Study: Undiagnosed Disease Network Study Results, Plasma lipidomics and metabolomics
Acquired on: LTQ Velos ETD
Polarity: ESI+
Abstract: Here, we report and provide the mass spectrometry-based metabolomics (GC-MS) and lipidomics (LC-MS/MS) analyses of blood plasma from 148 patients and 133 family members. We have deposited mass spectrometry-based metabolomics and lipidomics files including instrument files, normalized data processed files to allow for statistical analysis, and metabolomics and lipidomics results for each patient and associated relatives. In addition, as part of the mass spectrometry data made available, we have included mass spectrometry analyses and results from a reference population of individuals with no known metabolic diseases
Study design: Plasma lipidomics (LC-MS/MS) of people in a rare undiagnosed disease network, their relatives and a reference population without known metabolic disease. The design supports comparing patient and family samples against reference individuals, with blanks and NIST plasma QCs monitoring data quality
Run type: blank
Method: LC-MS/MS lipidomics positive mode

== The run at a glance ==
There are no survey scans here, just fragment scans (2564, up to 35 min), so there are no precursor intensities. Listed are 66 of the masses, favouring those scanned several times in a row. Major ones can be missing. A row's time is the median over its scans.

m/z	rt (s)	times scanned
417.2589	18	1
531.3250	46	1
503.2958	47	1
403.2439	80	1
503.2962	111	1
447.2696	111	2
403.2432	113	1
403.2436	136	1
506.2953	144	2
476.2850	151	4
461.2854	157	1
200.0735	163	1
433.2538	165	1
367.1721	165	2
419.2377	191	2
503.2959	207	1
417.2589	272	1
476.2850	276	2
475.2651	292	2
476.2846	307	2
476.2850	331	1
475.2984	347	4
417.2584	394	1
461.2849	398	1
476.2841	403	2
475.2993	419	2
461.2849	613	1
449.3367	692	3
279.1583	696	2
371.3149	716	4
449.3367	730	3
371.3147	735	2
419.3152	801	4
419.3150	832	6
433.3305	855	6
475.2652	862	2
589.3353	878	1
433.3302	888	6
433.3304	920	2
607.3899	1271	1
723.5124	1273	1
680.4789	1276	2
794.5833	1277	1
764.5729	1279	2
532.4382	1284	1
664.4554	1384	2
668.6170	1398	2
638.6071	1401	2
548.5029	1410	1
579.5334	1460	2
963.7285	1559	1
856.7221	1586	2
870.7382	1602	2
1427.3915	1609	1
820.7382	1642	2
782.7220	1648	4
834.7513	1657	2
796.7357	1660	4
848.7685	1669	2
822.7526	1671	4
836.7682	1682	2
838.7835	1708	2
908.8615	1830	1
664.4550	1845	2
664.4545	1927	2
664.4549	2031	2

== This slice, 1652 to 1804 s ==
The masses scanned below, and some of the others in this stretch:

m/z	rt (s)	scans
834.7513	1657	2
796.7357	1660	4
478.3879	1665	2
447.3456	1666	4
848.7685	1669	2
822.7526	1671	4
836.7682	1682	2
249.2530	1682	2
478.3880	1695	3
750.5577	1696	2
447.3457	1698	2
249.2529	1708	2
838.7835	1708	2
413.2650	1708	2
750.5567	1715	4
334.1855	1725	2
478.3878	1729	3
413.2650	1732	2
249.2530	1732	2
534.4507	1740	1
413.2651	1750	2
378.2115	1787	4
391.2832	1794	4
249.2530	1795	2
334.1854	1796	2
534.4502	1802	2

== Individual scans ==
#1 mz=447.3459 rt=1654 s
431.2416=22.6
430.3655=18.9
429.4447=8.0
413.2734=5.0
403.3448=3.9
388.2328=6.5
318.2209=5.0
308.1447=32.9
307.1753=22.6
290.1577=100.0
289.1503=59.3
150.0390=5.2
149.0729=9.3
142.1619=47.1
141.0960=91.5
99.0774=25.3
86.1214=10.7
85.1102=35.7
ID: Ion formula probably C28H47O4+. Much of the strong signal is not assigned to this ion.

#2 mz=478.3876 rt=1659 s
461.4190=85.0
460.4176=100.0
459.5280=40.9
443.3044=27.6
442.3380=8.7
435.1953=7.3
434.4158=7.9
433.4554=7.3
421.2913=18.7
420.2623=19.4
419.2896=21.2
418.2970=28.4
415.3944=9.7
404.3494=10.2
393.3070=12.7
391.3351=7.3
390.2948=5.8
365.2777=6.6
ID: Ion formula probably C29H52NO4+. A better scan would help confirm this. Much of the strong signal is not assigned to this ion.

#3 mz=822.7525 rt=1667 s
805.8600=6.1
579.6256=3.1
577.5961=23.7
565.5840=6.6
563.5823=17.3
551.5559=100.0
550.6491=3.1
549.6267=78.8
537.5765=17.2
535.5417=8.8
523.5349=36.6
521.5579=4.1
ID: Ion formula probably C51H100NO6+. A better scan would help confirm this.

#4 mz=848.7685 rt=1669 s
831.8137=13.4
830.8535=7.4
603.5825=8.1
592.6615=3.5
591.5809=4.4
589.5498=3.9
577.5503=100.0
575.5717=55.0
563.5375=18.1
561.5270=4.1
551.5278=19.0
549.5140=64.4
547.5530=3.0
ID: Ion formula C53H102NO6+; adduct and structure open. A better scan would help confirm this.

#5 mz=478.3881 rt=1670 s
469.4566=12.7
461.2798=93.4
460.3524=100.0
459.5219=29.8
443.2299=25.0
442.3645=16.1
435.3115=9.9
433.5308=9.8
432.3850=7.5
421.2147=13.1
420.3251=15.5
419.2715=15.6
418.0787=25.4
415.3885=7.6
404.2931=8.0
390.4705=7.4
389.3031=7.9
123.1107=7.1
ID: Ion formula probably C29H52NO4+.

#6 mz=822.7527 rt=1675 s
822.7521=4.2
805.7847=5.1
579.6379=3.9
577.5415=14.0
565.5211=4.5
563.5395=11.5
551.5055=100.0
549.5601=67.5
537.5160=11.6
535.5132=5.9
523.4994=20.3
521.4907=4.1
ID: Ion formula probably C51H100NO6+. A better scan would help confirm this.

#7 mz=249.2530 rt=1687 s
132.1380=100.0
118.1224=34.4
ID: Fragments with one fitting formula: 132.1380 C7H18NO+, 118.1224 C6H16NO+.

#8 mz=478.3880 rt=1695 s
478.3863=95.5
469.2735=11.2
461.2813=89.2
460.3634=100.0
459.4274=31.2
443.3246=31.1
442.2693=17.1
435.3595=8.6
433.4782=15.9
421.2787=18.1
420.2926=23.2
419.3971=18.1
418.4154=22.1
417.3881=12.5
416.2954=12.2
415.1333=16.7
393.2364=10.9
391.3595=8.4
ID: Ion formula probably C29H52NO4+. A better scan would help confirm this. Much of the strong signal is not assigned to this ion.

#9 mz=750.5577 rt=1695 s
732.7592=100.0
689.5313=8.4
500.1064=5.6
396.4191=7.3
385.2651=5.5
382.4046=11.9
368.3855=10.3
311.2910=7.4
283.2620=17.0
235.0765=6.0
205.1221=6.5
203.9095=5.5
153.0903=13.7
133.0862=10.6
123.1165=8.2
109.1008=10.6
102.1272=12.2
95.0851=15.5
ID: Fragments with one fitting formula: 133.0862 C6H13O3+, 123.1165 C9H15+, 109.1008 C8H13+, 102.1272 C6H16N+, 95.0851 C7H11+.

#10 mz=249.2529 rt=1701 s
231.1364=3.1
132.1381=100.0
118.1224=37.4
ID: Fragments with one fitting formula: 132.1381 C7H18NO+, 118.1224 C6H16NO+.

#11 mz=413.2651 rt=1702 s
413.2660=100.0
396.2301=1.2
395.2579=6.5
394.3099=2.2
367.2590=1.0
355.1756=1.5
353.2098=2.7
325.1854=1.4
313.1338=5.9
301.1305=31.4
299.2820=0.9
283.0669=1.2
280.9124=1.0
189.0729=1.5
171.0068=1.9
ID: Ion formula probably C24H38NaO4+. A better scan would help confirm this.

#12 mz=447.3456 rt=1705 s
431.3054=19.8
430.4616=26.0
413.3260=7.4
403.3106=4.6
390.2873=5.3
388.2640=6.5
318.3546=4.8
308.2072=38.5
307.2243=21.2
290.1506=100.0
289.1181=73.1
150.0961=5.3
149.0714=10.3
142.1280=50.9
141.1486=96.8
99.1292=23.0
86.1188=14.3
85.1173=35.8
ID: Ion formula probably C28H47O4+. A better scan would help confirm this. Much of the strong signal is not assigned to this ion.

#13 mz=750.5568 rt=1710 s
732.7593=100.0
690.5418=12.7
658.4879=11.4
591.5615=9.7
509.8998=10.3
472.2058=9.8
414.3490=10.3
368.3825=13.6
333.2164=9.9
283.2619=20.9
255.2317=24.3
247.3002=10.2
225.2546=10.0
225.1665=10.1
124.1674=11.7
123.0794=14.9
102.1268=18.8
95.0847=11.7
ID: Fragments with one fitting formula: 102.1268 C6H16N+, 95.0847 C7H11+.

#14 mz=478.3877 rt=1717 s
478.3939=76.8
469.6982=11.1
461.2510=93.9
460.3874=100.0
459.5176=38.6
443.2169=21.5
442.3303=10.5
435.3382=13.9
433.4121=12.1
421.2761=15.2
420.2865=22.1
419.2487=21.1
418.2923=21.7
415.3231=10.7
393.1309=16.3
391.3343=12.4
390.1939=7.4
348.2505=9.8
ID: Ion formula probably C29H52NO4+. A better scan would help confirm this. Much of the strong signal is not assigned to this ion.

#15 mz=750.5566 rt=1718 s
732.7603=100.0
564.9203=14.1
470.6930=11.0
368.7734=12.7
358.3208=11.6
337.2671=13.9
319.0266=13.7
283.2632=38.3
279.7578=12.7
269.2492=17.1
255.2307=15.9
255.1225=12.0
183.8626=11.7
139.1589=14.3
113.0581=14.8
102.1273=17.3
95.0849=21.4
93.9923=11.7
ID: Fragments with one fitting formula: 102.1273 C6H16N+, 95.0849 C7H11+.

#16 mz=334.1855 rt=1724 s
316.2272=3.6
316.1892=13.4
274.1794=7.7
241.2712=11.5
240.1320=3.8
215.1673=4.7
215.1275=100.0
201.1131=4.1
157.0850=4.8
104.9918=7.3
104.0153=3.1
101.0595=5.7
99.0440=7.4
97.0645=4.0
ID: Fragments with one fitting formula: 101.0595 C5H9O2+, 99.0440 C5H7O2+. Tentative formulas, best first: C15H28NO7+ 0.38.

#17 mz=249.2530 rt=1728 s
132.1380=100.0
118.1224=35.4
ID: Fragments with one fitting formula: 132.1380 C7H18NO+, 118.1224 C6H16NO+.

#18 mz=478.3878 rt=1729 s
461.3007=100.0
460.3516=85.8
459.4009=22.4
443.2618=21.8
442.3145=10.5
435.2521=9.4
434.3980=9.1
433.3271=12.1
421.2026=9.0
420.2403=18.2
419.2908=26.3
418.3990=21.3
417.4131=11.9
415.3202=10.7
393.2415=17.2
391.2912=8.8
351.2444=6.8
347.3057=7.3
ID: Ion formula probably C29H52NO4+. A better scan would help confirm this.

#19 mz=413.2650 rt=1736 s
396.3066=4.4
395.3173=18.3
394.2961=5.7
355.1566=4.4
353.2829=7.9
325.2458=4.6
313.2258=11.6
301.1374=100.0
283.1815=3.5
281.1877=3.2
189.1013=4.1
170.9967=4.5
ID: Ion formula probably C24H38NaO4+.

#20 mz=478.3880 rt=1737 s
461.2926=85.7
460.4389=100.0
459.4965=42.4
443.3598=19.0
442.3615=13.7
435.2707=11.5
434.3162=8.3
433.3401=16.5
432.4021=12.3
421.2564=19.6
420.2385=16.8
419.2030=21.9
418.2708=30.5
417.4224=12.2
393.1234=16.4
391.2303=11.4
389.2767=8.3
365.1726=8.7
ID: Ion formula probably C29H52NO4+. A better scan would help confirm this. Much of the strong signal is not assigned to this ion.

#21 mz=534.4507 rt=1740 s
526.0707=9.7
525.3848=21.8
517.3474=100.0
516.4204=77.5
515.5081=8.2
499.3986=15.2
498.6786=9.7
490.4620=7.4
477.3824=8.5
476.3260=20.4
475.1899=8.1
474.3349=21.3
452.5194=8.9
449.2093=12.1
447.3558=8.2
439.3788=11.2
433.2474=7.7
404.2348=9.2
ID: Ion formula probably C33H60NO4+.

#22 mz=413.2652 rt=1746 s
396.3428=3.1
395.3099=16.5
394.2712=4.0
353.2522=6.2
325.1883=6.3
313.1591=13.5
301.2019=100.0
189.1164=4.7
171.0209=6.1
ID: Ion formula probably C24H38NaO4+. A better scan would help confirm this.

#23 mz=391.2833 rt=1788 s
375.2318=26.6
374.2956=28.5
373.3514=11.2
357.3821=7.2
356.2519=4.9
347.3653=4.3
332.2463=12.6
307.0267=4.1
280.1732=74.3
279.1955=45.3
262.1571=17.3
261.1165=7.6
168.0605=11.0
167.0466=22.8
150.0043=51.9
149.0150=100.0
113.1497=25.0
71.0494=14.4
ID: Ion formula probably C24H39O4+. Much of the strong signal is not assigned to this ion.

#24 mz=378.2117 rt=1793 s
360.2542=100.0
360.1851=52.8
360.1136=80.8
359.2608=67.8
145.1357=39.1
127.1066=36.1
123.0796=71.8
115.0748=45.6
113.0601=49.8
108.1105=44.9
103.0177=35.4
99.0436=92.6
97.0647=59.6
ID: Ion formula probably C17H32NO8+. This spectrum alone may not be enough to confirm it.

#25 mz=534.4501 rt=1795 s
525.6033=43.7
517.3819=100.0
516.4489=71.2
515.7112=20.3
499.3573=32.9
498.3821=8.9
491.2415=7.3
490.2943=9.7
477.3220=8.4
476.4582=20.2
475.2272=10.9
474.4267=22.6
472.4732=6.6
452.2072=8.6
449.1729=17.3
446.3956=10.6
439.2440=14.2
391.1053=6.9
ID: Ion formula probably C33H60NO4+.

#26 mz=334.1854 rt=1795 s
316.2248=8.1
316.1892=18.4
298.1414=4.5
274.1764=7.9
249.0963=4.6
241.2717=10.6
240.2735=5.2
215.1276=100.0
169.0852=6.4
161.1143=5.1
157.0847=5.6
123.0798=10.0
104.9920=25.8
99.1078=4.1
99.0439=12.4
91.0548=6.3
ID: Fragments with one fitting formula: 99.0439 C5H7O2+. Tentative formulas, best first: C15H28NO7+ 0.29.

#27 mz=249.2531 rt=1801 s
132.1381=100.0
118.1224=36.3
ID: Fragments with one fitting formula: 132.1381 C7H18NO+, 118.1224 C6H16NO+.

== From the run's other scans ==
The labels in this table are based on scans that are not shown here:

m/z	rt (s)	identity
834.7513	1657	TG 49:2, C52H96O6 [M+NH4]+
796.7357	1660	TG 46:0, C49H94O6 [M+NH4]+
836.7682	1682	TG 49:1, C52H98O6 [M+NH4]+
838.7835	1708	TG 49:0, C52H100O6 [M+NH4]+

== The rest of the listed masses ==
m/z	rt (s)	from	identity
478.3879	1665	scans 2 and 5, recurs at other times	tentatively C29H52NO4+ (the spectrum may be mixed) (perhaps background, or a peak's tail)
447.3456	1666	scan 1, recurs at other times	tentatively C28H47O4+ (the spectrum may be mixed) (perhaps background, or a peak's tail)
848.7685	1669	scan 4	probably C53H102NO6+
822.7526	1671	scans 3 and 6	tentatively C51H100NO6+
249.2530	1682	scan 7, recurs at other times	unassigned (perhaps background, or a peak's tail)
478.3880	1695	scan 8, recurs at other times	tentatively C29H52NO4+ (the spectrum may be mixed) (perhaps background, or a peak's tail)
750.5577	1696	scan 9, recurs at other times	unassigned (perhaps background, or a peak's tail)
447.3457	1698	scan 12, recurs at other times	tentatively C28H47O4+ (the spectrum may be mixed) (perhaps background, or a peak's tail)
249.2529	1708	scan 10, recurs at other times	unassigned (perhaps background, or a peak's tail)
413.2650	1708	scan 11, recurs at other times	tentatively C24H38NaO4+ (perhaps background, or a peak's tail)
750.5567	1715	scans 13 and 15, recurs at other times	unassigned (perhaps background, or a peak's tail)
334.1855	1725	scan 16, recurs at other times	unassigned (perhaps background, or a peak's tail)
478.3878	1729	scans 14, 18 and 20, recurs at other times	tentatively C29H52NO4+ (the spectrum may be mixed) (perhaps background, or a peak's tail)
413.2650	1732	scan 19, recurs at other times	tentatively C24H38NaO4+ (perhaps background, or a peak's tail)
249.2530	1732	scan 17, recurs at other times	unassigned (perhaps background, or a peak's tail)
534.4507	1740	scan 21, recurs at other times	tentatively C33H60NO4+ (perhaps background, or a peak's tail)
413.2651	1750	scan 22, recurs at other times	tentatively C24H38NaO4+ (perhaps background, or a peak's tail)
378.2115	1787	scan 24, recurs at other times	tentatively C17H32NO8+ (perhaps background, or a peak's tail)
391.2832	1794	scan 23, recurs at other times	tentatively C24H39O4+ (the spectrum may be mixed) (perhaps background, or a peak's tail)
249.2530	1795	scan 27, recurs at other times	unassigned (perhaps background, or a peak's tail)
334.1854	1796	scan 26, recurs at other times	unassigned (perhaps background, or a peak's tail)
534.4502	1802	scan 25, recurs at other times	tentatively C33H60NO4+ (perhaps background, or a peak's tail)